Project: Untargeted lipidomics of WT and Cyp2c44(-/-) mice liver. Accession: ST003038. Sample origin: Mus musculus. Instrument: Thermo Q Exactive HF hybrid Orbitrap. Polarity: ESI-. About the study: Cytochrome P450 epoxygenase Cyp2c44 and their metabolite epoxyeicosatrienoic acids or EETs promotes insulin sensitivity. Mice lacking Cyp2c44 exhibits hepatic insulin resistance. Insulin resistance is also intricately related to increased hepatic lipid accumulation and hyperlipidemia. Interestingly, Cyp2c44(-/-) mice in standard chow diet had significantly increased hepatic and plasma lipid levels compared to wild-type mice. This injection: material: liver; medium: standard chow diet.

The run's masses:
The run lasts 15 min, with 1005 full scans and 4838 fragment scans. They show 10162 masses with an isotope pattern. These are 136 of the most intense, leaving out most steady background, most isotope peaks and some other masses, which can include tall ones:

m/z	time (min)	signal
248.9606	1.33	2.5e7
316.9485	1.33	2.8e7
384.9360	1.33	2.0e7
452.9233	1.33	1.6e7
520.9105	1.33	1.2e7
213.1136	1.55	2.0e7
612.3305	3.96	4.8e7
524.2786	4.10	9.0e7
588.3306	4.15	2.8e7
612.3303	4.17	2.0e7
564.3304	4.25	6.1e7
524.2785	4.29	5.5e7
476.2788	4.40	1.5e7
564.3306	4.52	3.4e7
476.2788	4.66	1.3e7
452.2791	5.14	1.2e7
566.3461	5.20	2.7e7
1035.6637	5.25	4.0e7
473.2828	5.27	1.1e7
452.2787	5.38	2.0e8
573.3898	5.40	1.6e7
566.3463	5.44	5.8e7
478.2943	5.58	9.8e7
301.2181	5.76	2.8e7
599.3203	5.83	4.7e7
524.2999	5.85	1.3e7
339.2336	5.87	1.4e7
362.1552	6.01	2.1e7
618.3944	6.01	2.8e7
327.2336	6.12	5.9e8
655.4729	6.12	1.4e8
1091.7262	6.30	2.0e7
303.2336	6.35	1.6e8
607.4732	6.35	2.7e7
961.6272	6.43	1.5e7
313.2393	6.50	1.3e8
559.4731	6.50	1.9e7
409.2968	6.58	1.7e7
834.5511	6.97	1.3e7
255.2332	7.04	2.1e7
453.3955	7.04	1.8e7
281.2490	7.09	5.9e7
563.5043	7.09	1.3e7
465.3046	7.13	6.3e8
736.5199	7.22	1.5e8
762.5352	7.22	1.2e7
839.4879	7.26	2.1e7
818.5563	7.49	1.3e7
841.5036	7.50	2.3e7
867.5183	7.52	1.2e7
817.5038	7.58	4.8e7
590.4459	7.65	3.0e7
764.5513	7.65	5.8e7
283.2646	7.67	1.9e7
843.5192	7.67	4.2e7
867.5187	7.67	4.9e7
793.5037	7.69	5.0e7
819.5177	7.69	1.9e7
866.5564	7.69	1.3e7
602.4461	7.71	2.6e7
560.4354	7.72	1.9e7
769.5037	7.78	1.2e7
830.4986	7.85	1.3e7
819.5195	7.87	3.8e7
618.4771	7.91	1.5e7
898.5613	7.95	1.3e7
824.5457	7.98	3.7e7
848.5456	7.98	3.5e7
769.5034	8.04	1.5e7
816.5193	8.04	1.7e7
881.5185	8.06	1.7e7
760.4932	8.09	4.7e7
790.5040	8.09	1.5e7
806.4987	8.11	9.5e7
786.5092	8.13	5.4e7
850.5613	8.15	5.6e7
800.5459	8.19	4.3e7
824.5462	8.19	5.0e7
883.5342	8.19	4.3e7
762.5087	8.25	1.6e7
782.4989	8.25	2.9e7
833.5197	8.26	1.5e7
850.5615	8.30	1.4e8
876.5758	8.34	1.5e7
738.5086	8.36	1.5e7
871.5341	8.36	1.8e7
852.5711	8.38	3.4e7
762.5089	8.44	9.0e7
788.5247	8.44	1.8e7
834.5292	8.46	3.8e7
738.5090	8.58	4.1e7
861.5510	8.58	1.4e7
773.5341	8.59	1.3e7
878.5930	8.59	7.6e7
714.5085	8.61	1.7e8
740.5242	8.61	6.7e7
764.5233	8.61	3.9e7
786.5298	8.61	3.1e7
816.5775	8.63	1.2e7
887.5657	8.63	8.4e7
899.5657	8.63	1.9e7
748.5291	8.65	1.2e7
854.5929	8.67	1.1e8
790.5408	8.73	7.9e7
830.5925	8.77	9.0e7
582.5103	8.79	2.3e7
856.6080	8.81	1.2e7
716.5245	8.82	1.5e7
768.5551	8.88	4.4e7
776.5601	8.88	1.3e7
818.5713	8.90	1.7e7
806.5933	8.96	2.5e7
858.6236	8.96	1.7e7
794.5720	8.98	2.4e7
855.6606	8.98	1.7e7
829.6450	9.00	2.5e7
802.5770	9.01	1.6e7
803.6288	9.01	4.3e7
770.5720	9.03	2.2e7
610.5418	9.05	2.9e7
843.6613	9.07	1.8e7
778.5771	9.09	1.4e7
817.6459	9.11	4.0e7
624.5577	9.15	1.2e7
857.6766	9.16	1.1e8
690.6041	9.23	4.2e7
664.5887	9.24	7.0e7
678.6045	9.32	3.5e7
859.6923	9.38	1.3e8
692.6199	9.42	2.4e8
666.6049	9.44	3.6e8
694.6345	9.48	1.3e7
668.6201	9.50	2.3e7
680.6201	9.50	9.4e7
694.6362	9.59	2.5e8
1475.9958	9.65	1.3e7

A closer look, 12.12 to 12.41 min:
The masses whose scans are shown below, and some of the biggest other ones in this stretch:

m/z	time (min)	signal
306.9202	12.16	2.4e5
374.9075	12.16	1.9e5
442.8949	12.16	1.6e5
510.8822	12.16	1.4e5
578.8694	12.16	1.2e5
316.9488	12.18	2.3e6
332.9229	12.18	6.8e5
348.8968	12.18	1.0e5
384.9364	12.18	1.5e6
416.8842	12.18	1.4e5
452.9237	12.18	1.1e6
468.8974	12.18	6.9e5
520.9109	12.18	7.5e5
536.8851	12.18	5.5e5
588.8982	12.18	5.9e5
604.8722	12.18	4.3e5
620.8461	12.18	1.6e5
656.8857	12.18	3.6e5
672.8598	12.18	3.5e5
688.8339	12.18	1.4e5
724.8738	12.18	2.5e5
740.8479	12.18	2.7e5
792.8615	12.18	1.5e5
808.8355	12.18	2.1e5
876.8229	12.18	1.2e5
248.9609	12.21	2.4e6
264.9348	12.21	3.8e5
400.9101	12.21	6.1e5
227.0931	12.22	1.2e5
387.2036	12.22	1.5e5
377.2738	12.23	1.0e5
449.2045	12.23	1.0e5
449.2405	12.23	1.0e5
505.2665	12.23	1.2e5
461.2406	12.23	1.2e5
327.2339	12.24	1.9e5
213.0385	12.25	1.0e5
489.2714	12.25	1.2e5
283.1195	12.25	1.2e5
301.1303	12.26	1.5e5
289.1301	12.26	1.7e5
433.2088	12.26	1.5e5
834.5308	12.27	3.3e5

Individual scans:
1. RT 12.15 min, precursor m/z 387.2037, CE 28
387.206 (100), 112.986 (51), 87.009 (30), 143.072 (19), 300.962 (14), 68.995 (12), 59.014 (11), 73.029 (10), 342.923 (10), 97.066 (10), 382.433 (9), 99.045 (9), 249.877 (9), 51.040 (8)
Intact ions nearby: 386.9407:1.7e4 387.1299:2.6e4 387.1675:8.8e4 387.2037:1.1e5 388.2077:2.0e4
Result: Fragments with one fitting formula: 143.072 C7H11O3-, 99.045 C5H7O2-, 97.066 C6H9O-, 87.009 C3H3O3-, 73.029 C3H5O2-, 59.014 C2H3O2-. No confident formula. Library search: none. The spectrum may be mixed.

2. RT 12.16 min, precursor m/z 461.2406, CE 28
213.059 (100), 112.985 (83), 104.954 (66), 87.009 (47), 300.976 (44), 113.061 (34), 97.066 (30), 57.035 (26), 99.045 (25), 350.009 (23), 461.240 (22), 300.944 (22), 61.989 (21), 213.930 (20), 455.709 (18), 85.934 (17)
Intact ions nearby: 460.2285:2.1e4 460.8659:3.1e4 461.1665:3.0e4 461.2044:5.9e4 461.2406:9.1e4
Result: Best ion formula, uncertain: C22H37O10-. A better scan would help confirm this. Much of the strong signal is not assigned to this ion. The spectrum may be mixed.

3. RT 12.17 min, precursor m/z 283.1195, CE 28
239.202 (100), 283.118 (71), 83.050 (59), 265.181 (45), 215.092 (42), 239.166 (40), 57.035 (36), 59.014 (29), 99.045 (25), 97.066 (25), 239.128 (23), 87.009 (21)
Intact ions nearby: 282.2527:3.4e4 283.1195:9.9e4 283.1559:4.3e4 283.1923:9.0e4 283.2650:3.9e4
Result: Best ion formula, uncertain: C14H19O6-. This spectrum alone may not be enough to confirm it. The spectrum may be mixed.
Peaks:
57.035 C3H5O-
59.014 C2H3O2-
83.050 C5H7O-
87.009 C3H3O3-
97.066 C6H9O-
99.045 C5H7O2-
215.092 C10H15O5- loss of C4H4O
283.118 precursor

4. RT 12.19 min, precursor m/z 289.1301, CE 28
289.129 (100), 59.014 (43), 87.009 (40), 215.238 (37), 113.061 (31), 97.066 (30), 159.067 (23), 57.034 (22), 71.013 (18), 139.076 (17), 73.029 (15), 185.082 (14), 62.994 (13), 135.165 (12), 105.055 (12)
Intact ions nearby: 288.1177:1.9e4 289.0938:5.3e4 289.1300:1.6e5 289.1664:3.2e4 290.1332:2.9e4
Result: Best ion formula, uncertain: C13H21O7-. A better scan would help confirm this.
Peaks:
57.034 C3H5O-
59.014 C2H3O2-
71.013 C3H3O2-
73.029 C3H5O2-
87.009 C3H3O3-
97.066 C6H9O-
105.055 C4H9O3-
113.061 C6H9O2-
159.067 C7H11O4-
185.082 C9H13O4-
289.129 precursor

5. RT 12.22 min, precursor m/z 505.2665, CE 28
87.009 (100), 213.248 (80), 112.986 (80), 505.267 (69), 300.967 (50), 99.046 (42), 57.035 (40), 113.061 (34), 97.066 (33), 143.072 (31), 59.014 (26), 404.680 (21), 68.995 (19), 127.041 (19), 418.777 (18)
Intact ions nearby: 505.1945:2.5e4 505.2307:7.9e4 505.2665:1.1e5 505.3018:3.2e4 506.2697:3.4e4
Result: Best ion formula, uncertain: C24H41O11-. The spectrum may be mixed.
Peaks:
57.035 C3H5O-
59.014 C2H3O2-
87.009 C3H3O3-
97.066 C6H9O-
99.046 C5H7O2-
113.061 C6H9O2-
127.041 C6H7O3-
143.072 C7H11O3-
505.267 precursor

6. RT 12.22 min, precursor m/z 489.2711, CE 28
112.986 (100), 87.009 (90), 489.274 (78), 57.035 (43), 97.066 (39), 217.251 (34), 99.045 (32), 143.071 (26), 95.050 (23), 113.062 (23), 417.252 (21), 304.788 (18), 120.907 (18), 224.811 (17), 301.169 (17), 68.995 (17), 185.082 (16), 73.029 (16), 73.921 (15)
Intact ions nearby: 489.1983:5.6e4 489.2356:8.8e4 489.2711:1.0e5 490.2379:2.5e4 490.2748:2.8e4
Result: Fragments with one fitting formula: 143.071 C7H11O3-, 113.062 C6H9O2-, 99.045 C5H7O2-, 97.066 C6H9O-, 87.009 C3H3O3-, 57.035 C3H5O-. No confident formula. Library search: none. The spectrum may be mixed.

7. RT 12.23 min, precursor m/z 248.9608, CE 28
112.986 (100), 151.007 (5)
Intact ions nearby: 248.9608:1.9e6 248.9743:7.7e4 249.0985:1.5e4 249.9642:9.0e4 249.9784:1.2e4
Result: Likely inorganic or metal-containing ion.

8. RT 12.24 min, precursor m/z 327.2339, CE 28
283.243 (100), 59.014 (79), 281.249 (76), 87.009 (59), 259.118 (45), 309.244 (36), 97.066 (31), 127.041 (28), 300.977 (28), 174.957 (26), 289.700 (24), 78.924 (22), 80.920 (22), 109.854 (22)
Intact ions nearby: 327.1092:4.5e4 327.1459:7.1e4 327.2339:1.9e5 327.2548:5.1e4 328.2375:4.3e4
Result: Fragments with one fitting formula: 127.041 C6H7O3-, 97.066 C6H9O-, 87.009 C3H3O3-, 59.014 C2H3O2-. No confident formula. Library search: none. The spectrum may be mixed.

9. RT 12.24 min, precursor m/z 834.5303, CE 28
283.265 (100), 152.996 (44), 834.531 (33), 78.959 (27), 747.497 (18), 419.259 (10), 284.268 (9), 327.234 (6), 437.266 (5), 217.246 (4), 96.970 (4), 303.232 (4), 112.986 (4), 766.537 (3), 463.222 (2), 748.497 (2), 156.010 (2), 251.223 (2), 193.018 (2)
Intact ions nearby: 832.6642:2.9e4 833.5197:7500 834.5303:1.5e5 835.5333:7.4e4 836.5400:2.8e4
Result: [M-H]- of PS 18:0_22:6, C46H78NO10P (rule-based lipid annotation).
Peaks:
78.959 O3P-
96.970 H2O4P-
152.996 C3H6O5P-
283.265 C18H35O2-
303.232 C20H31O2-
327.234 C22H31O2-
419.259 C28H35O3-
747.497 C43H72O8P- loss of C3H5NO2
834.531 precursor

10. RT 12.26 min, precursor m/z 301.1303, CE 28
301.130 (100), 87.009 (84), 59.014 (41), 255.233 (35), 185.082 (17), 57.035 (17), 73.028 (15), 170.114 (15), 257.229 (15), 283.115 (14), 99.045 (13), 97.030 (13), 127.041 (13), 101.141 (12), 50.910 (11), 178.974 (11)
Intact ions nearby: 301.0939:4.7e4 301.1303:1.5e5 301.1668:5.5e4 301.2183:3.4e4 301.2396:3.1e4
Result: Fragments with one fitting formula: 127.041 C6H7O3-, 99.045 C5H7O2-, 97.030 C5H5O2-, 87.009 C3H3O3-, 59.014 C2H3O2-, 57.035 C3H5O-. No confident formula. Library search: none. The spectrum may be mixed.

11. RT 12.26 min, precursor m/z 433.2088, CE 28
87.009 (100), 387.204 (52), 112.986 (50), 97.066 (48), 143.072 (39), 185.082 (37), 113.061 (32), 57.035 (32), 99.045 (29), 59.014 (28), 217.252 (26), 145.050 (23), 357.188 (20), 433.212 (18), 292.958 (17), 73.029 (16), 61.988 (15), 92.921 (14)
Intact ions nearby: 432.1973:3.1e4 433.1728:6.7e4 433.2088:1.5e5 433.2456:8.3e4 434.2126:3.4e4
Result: Ion formula C20H33O10-; adduct and structure open.
Peaks:
57.035 C3H5O-
59.014 C2H3O2-
87.009 C3H3O3-
97.066 C6H9O-
99.045 C5H7O2-
113.061 C6H9O2-
143.072 C7H11O3-
145.050 C6H9O4-
185.082 C9H13O4-
387.204 C19H31O8- loss of CH2O2
433.212 precursor

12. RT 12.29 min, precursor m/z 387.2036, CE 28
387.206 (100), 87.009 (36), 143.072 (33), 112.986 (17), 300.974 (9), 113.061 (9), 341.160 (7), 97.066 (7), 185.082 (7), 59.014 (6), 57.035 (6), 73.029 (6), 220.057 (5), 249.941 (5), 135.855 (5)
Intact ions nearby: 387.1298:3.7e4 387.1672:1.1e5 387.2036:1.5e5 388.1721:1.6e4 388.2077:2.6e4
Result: Fragments with one fitting formula: 143.072 C7H11O3-, 113.061 C6H9O2-, 97.066 C6H9O-, 87.009 C3H3O3-, 59.014 C2H3O2-, 57.035 C3H5O-. No confident formula. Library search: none. The spectrum may be mixed.

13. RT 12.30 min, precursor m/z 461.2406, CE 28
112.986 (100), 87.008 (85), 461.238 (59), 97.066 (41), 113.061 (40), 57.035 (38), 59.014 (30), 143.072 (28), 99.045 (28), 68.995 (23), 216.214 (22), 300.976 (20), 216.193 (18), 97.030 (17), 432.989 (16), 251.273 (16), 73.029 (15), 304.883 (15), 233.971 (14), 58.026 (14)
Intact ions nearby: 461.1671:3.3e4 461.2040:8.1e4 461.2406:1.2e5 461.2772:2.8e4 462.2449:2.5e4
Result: Best ion formula, uncertain: C22H37O10-. A better scan would help confirm this. The spectrum may be mixed.
Peaks:
57.035 C3H5O-
59.014 C2H3O2-
73.029 C3H5O2-
87.008 C3H3O3-
97.030 C5H5O2-
97.066 C6H9O-
99.045 C5H7O2-
113.061 C6H9O2-
143.072 C7H11O3-
461.238 precursor

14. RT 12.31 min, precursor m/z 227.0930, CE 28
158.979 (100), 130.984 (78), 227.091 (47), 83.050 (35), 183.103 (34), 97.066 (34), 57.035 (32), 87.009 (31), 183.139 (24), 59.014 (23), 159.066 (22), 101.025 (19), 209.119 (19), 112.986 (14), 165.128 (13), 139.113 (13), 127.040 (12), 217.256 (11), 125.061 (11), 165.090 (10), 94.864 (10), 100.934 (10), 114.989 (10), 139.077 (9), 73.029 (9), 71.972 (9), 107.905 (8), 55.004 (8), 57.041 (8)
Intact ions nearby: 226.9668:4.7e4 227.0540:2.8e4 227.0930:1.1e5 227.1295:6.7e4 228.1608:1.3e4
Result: Best ion formula, uncertain: C11H15O5-. The spectrum may be mixed.

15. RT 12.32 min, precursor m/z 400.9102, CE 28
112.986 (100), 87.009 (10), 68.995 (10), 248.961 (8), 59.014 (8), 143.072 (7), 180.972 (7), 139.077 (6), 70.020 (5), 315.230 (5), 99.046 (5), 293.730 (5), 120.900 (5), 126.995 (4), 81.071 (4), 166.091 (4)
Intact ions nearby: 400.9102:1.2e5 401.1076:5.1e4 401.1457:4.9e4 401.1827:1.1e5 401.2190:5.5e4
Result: Likely salt cluster ion: C6H2O8F6Na2K-. The spectrum may be mixed.

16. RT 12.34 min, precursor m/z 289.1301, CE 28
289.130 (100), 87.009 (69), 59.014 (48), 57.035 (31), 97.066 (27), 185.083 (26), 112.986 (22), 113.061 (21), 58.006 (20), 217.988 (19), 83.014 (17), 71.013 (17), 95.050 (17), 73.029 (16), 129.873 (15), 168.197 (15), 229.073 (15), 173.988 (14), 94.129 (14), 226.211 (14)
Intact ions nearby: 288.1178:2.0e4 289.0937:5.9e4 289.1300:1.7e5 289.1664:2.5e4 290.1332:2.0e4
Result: Best ion formula, uncertain: C13H21O7-.
Peaks:
57.035 C3H5O-
59.014 C2H3O2-
73.029 C3H5O2-
83.014 C4H3O2-
87.009 C3H3O3-
95.050 C6H7O-
97.066 C6H9O-
113.061 C6H9O2-
185.083 C9H13O4-
229.073 C10H13O6- loss of C3H8O
289.130 precursor

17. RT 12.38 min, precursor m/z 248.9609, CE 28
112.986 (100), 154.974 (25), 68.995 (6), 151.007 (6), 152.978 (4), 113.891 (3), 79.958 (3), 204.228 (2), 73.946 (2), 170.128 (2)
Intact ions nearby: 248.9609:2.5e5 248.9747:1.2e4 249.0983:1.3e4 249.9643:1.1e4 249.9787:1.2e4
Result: Likely inorganic or metal-containing ion.

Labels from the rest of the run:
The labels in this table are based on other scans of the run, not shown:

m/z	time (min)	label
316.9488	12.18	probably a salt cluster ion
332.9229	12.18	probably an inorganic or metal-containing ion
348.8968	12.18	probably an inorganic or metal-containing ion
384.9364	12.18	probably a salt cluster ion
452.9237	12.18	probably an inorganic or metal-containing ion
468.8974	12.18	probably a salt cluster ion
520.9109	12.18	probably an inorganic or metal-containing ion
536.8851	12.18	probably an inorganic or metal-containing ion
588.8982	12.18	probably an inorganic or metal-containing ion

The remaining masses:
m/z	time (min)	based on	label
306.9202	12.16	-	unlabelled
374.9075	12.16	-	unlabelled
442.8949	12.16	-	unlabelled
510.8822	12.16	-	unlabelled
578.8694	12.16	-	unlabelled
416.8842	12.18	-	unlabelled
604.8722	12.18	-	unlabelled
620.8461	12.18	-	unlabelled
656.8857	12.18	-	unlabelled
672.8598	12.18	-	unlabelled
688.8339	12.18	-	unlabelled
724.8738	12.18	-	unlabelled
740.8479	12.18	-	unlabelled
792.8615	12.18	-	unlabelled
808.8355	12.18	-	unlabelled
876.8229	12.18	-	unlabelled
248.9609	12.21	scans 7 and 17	probably an inorganic or metal-containing ion
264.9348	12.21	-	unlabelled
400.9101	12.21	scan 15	probably a salt cluster ion
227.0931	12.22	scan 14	tentatively C11H15O5- (the spectrum may be mixed)
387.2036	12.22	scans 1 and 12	unlabelled
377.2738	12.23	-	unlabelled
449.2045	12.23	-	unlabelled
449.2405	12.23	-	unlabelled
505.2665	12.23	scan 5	tentatively C24H41O11- (the spectrum may be mixed)
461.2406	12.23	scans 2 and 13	tentatively C22H37O10- (the spectrum may be mixed)
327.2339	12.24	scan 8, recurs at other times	unlabelled (perhaps background, or a peak's tail)
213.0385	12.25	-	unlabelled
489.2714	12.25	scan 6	unlabelled
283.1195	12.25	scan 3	tentatively C14H19O6- (the spectrum may be mixed)
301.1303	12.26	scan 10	unlabelled
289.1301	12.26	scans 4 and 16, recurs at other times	tentatively C13H21O7- (perhaps background, or a peak's tail)
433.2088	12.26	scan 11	C20H33O10-
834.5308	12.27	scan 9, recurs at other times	PS 18:0_22:6, C46H78NO10P [M-H]- (perhaps background, or a peak's tail)